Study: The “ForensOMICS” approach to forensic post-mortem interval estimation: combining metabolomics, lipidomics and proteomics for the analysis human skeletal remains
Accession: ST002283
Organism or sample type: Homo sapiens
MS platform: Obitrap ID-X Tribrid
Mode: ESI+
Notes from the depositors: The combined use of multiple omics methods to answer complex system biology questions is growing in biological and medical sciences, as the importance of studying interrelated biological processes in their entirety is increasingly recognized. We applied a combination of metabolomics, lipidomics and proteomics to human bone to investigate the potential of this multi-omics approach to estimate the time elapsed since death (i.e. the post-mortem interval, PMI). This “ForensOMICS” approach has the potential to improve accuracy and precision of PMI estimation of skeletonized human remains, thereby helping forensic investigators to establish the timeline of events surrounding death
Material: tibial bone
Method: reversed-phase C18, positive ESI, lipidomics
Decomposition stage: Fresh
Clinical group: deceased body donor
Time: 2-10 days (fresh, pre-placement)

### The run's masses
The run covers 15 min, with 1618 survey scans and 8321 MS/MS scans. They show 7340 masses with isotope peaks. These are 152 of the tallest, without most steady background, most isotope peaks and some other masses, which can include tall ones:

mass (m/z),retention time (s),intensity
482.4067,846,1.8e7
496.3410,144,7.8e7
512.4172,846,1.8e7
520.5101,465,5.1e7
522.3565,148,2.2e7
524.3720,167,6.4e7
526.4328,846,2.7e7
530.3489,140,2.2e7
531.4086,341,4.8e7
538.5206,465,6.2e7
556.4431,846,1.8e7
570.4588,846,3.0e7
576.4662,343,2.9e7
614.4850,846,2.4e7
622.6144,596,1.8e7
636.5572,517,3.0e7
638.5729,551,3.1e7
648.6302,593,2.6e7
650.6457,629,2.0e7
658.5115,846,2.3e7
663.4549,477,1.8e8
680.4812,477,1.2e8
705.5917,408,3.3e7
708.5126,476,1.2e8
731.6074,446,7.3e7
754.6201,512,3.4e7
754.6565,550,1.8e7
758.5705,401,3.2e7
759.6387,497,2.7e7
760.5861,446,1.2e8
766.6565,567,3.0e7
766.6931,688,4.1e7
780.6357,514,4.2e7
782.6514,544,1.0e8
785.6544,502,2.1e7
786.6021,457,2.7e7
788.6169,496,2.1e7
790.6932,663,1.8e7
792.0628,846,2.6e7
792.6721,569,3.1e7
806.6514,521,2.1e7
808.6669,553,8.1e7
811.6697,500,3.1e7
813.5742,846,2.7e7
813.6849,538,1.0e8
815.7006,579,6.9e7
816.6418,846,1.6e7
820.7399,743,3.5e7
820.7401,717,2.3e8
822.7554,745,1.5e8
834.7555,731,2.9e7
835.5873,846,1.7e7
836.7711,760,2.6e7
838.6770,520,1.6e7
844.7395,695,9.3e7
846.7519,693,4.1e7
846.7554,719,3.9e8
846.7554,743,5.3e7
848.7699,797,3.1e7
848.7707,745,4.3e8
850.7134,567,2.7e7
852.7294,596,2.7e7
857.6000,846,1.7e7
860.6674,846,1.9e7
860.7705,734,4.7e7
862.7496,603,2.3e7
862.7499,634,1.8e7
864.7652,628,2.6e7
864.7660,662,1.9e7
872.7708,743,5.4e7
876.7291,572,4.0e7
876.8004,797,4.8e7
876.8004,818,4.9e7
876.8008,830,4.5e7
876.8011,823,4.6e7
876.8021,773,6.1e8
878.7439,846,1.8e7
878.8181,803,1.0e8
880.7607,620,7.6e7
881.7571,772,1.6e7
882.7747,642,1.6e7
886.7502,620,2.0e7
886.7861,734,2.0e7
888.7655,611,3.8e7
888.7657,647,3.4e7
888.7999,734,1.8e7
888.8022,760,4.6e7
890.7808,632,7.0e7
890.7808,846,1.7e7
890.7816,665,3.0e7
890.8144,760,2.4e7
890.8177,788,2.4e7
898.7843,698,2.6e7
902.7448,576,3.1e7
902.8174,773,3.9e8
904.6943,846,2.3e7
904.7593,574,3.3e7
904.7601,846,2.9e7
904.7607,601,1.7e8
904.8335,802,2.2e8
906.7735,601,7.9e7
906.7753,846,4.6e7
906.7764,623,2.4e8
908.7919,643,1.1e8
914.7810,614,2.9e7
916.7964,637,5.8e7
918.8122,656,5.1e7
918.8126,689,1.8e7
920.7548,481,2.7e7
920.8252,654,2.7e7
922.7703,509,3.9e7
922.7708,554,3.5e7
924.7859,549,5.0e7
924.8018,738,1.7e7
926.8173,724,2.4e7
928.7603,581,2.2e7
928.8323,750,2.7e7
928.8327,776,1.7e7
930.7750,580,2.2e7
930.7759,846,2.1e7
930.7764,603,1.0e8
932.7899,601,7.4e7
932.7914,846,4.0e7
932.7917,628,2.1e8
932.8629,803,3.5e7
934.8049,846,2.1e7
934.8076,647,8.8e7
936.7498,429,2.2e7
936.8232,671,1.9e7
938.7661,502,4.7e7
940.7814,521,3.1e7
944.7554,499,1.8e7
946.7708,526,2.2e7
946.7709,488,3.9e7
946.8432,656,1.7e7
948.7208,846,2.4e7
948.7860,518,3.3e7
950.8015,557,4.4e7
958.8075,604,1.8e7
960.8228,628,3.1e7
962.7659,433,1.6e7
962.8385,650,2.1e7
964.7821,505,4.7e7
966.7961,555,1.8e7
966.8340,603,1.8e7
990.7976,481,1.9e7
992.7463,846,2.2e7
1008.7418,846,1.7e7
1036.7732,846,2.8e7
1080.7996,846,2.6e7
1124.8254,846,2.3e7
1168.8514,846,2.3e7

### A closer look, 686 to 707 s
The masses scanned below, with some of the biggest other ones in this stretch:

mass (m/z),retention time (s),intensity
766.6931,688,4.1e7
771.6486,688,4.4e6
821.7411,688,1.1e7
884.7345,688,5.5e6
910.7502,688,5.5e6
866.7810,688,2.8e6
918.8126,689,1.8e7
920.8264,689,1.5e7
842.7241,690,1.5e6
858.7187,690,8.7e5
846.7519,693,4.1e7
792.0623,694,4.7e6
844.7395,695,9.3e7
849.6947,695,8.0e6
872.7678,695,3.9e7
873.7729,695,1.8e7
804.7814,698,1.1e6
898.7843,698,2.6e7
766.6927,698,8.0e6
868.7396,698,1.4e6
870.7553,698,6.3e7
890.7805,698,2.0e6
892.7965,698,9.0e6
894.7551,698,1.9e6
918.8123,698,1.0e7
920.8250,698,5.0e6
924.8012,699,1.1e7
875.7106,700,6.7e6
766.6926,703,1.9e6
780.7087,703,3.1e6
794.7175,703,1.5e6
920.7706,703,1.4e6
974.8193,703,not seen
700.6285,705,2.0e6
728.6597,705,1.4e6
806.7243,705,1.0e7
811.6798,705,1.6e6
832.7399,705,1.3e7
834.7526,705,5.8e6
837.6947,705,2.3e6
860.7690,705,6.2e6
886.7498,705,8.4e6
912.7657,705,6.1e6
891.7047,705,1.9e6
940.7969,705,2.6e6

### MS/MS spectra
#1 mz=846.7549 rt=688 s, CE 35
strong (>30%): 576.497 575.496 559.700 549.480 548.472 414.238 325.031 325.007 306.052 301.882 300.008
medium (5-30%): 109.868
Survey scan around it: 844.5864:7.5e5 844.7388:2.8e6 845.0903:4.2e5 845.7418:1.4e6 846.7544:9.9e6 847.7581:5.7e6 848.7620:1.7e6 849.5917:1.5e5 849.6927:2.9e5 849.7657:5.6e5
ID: Composition C53H100NO6+; not identified further.

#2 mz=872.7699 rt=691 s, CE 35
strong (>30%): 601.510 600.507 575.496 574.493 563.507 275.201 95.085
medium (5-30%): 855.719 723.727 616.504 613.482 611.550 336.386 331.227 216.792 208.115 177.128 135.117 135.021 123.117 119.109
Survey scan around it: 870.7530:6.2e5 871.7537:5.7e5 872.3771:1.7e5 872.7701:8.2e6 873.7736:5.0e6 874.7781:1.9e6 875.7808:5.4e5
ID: Ion formula probably C55H102NO6+.

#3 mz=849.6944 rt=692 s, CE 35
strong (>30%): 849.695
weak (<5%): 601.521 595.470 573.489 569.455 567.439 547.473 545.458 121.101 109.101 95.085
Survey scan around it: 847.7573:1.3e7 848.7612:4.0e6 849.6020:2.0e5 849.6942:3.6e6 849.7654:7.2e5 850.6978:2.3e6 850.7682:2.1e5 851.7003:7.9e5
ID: Ion formula probably C53H94NaO6+.
Annotated peaks: 95.085 = C7H11+; 109.101 = C8H13+; 545.458 = C35H61O4+; 547.473 = C35H63O4+; 573.489 = C37H65O4+; 601.521 = C39H69O4+; 849.695 = C53H94NaO6+ precursor

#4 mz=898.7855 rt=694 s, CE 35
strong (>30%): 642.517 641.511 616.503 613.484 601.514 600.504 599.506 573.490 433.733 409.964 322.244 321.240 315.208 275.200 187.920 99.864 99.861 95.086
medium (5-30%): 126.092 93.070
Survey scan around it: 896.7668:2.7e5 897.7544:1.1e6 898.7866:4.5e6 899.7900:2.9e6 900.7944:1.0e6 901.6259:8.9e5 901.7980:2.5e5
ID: Ion formula probably C57H104NO6+.

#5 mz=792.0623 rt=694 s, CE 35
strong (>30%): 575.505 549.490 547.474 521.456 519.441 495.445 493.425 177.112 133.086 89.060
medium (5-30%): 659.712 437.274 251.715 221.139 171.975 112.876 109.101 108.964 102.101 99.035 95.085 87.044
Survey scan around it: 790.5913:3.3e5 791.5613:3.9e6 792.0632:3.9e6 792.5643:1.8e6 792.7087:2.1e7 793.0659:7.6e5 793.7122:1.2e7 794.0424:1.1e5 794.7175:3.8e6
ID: Fragments with one fitting formula: 109.101 C8H13+, 95.085 C7H11+, 89.060 C4H9O2+, 87.044 C4H7O2+. Often a marker: 89.060 (polyethylene glycol unit); isomers are possible. The spectrum may be mixed.

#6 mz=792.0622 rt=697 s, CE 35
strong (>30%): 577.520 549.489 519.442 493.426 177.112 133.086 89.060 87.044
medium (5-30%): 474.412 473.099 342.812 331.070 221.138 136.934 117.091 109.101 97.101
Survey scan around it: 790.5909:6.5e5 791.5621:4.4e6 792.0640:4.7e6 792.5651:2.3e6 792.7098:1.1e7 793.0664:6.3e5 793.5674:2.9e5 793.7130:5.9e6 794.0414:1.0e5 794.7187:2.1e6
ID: Fragments with one fitting formula: 117.091 C6H13O2+, 109.101 C8H13+, 97.101 C7H13+, 89.060 C4H9O2+, 87.044 C4H7O2+. Often a marker: 89.060 (polyethylene glycol unit); isomers are possible. The spectrum may be mixed.

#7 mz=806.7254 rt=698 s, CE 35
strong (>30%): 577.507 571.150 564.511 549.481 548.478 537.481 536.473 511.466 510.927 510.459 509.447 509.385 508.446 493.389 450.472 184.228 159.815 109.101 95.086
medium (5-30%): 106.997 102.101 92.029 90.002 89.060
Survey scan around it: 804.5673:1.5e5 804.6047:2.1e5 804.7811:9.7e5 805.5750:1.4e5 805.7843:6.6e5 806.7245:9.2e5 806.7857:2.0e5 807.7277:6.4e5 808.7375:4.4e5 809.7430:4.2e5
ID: Ion formula probably C50H96NO6+. Much of the strong signal is not assigned to this ion.

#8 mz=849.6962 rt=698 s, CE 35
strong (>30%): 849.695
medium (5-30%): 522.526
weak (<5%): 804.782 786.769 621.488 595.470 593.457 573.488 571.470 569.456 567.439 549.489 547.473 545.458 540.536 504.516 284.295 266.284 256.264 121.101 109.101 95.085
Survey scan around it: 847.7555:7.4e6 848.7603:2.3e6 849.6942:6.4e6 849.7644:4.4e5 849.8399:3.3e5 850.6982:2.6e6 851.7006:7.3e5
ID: Ion formula probably C53H94NaO6+. Estimated probability 0.59. Class: Glycerolipids.
Annotated peaks: 95.085 = C7H11+; 109.101 = C8H13+; 545.458 = C35H61O4+; 547.473 = C35H63O4+; 549.489 = C35H65O4+; 573.488 = C37H65O4+; 621.488 = C39H66NaO4+; 849.695 = C53H94NaO6+ precursor

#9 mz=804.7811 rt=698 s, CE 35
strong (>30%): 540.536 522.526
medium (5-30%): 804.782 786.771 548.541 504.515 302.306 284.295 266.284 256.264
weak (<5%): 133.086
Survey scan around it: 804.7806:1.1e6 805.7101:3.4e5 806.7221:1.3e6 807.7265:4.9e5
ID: Likely formula C52H101NO4 ([M+H]+, ion C52H102NO4+). Estimated probability 0.71. Class: Sphingolipids.
Annotated peaks: 256.264 = C16H34NO+; 266.284 = C18H36N+; 284.295 = C18H38NO+; 302.306 = C18H40NO2+; 504.515 = C34H66NO+; 522.526 = C34H68NO2+; 540.536 = C34H70NO3+; 548.541 = C36H70NO2+; 786.771 = C52H100NO3+; 804.782 = C52H102NO4+ precursor

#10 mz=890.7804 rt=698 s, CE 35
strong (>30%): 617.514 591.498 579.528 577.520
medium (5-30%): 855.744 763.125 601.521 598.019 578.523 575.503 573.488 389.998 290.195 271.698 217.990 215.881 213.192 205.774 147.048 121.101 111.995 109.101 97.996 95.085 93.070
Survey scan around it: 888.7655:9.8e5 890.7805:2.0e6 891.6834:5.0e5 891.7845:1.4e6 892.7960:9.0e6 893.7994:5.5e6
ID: Ion formula probably C55H104NO7+.
Annotated peaks: 93.070 = C7H9+; 95.085 = C7H11+; 109.101 = C8H13+; 290.195 = C14H28NO5+; 573.488 = C37H65O4+; 575.503 = C37H67O4+; 577.520 = C37H69O4+; 591.498 = C37H67O5+; 601.521 = C39H69O4+; 617.514 = C39H69O5+; 855.744 = C55H99O6+

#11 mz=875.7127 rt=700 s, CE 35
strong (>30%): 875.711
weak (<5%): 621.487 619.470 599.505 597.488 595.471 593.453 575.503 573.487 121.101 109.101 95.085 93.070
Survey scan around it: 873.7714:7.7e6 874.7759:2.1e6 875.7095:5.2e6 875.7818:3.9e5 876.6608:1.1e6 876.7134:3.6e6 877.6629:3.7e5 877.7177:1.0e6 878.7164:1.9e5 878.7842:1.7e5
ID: Ion formula probably C55H96NaO6+.
Annotated peaks: 93.070 = C7H9+; 95.085 = C7H11+; 109.101 = C8H13+; 593.453 = C37H62NaO4+; 597.488 = C39H65O4+; 599.505 = C39H67O4+; 619.470 = C39H64NaO4+; 875.711 = C55H96NaO6+ precursor

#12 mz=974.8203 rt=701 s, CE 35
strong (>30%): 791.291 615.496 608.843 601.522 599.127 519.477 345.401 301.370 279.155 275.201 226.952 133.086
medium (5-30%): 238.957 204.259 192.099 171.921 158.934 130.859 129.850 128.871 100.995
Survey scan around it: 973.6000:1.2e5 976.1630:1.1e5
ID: Ion formula probably C63H108NO6+. Much of the strong signal is not assigned to this ion.

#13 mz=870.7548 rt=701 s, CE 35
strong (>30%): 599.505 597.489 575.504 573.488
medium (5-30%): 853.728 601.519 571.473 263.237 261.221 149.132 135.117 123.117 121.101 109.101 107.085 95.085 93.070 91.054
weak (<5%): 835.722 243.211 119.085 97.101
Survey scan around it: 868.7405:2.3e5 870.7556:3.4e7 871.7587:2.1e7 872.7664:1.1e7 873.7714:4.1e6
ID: Lipid: TG 52:5 (C55H96O6, [M+NH4]+).
Annotated peaks: 91.054 = C7H7+; 93.070 = C7H9+; 95.085 = C7H11+; 97.101 = C7H13+; 107.085 = C8H11+; 109.101 = C8H13+; 119.085 = C9H11+; 123.117 = C9H15+; 149.132 = C11H17+; 243.211 = C18H27+; 261.221 = C18H29O+; 263.237 = C18H31O+; 571.473 = C37H63O4+; 573.488 = C37H65O4+; 575.504 = C37H67O4+; 597.489 = C39H65O4+; 599.505 = C39H67O4+; 601.519 = C39H69O4+; 853.728 = C55H97O6+

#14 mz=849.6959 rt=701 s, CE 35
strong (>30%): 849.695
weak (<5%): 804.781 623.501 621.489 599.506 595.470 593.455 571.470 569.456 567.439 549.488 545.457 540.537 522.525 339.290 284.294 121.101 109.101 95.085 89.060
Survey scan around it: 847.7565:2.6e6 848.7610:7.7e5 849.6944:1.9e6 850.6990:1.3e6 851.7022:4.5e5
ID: Ion formula probably C53H94NaO6+. Estimated probability 0.76. Class: Glycerolipids.
Annotated peaks: 95.085 = C7H11+; 109.101 = C8H13+; 339.290 = C21H39O3+; 545.457 = C35H61O4+; 549.488 = C35H65O4+; 593.455 = C37H62NaO4+; 599.506 = C39H67O4+; 849.695 = C53H94NaO6+ precursor

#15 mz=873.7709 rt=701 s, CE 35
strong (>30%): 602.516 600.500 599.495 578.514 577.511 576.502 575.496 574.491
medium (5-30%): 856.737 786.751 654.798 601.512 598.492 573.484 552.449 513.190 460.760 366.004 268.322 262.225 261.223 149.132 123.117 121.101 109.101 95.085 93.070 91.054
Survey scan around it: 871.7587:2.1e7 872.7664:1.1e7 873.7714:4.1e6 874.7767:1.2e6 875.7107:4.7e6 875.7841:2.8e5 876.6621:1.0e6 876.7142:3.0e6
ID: Composition C55H102NO6+; not identified further. The selected precursor is its M+1 isotope peak.

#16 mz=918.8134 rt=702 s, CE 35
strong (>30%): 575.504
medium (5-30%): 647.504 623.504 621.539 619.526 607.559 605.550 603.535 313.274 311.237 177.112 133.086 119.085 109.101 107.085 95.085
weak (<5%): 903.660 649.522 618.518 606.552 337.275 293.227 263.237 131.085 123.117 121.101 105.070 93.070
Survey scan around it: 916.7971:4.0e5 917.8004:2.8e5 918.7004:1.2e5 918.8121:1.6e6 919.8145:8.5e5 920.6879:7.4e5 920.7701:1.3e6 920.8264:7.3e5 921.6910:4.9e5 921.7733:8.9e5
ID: Likely formula C57H104O7 ([M+NH4]+, ion C57H108NO7+). Estimated probability 0.83.
Annotated peaks: 93.070 = C7H9+; 95.085 = C7H11+; 105.070 = C8H9+; 107.085 = C8H11+; 109.101 = C8H13+; 119.085 = C9H11+; 123.117 = C9H15+; 131.085 = C10H11+; 263.237 = C18H31O+; 293.227 = C22H29+; 311.237 = C22H31O+; 313.274 = C19H37O3+; 337.275 = C21H37O3+; 575.504 = C37H67O4+; 603.535 = C39H71O4+; 605.550 = C39H73O4+

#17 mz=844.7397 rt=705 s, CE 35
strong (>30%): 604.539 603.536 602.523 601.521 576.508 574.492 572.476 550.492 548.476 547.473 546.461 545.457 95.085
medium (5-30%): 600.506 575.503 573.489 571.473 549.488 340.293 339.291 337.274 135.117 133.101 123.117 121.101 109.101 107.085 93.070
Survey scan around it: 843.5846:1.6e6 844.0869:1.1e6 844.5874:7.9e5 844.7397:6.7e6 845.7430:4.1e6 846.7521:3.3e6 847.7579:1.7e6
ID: Composition C53H98NO6+; not identified further.

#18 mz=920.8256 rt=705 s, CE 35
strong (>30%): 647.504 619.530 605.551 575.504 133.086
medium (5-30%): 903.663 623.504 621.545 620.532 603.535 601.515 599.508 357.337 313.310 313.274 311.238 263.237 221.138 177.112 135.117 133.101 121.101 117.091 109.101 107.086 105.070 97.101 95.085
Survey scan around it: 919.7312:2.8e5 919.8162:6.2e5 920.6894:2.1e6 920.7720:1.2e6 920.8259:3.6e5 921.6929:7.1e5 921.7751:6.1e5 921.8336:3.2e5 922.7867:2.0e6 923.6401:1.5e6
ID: Ion formula probably C57H110NO7+. The spectrum may be mixed.
Annotated peaks: 95.085 = C7H11+; 97.101 = C7H13+; 105.070 = C8H9+; 107.086 = C8H11+; 109.101 = C8H13+; 117.091 = C6H13O2+; 263.237 = C18H31O+; 311.238 = C22H31O+; 313.274 = C19H37O3+; 313.310 = C20H41O2+; 357.337 = C22H45O3+; 575.504 = C37H67O4+; 603.535 = C39H71O4+; 605.551 = C39H73O4+; 619.530 = C39H71O5+; 621.545 = C39H73O5+

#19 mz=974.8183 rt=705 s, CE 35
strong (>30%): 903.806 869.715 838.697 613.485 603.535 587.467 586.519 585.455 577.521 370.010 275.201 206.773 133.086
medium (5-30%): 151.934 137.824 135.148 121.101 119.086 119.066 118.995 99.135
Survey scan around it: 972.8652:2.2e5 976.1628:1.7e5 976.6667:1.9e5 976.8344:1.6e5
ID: Composition C63H108NO6+; not identified further. Estimated probability 1.00. Class: Glycerolipids.
Annotated peaks: 119.086 = C9H11+; 275.201 = C18H27O2+; 577.521 = C37H69O4+; 585.455 = C40H59NO2+•; 586.519 = C38H68NO3+; 587.467 = C37H63O5+; 603.535 = C39H71O4+; 903.806 = C60H105NO4+•

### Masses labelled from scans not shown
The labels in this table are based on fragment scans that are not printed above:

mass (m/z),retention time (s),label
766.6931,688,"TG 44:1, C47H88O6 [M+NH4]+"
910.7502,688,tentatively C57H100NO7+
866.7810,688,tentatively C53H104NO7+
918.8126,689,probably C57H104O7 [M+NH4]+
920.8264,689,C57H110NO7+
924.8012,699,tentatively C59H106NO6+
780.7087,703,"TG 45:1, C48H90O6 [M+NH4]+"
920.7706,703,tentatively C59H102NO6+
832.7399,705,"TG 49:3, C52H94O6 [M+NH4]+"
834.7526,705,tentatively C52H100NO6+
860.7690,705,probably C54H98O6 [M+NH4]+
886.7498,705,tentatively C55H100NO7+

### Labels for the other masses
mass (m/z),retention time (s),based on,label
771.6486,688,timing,probably [M+Na]+ of the molecule that gives 766.6931 (TG 44:1)
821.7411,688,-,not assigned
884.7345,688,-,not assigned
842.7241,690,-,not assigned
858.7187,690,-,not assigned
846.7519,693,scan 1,probably C53H100NO6+
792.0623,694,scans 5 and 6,not assigned
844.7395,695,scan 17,probably C53H98NO6+
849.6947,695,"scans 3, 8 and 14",tentatively C53H94NaO6+
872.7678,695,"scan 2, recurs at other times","tentatively C55H102NO6+ (perhaps background, or a peak's tail)"
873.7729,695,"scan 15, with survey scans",probably an isotope peak of 872.7678
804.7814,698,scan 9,probably C52H101NO4 [M+H]+
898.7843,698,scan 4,tentatively C57H104NO6+
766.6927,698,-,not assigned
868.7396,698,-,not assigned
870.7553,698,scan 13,"TG 52:5, C55H96O6 [M+NH4]+"
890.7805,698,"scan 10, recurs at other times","tentatively C55H104NO7+ (perhaps background, or a peak's tail)"
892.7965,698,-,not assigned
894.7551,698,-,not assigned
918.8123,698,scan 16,probably C57H104O7 [M+NH4]+
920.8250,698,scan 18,tentatively C57H110NO7+ (the spectrum may be mixed)
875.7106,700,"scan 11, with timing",probably [M+Na]+ of the molecule that gives 870.7553 (TG 52:5)
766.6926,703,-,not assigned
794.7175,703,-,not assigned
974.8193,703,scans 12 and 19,"tentatively C63H108NO6+ (the spectrum may be mixed) (not in the survey scan, so doubtful)"
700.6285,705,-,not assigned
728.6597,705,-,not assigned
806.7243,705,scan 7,tentatively C50H96NO6+ (the spectrum may be mixed)
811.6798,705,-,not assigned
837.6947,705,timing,probably [M+Na]+ of the molecule that gives 832.7399 (TG 49:3)
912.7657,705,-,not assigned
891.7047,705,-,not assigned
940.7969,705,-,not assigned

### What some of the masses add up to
- At 688 s, 2 masses probably come from one molecule, TG 44:1 (C47H88O6): 766.6931 [M+NH4]+ and 771.6486 [M+Na]+.
- At 698 s, 2 masses probably come from one molecule, TG 52:5 (C55H96O6): 870.7553 [M+NH4]+ and 875.7106 [M+Na]+.
- At 705 s, 2 masses probably come from one molecule, TG 49:3 (C52H94O6): 832.7399 [M+NH4]+ and 837.6947 [M+Na]+.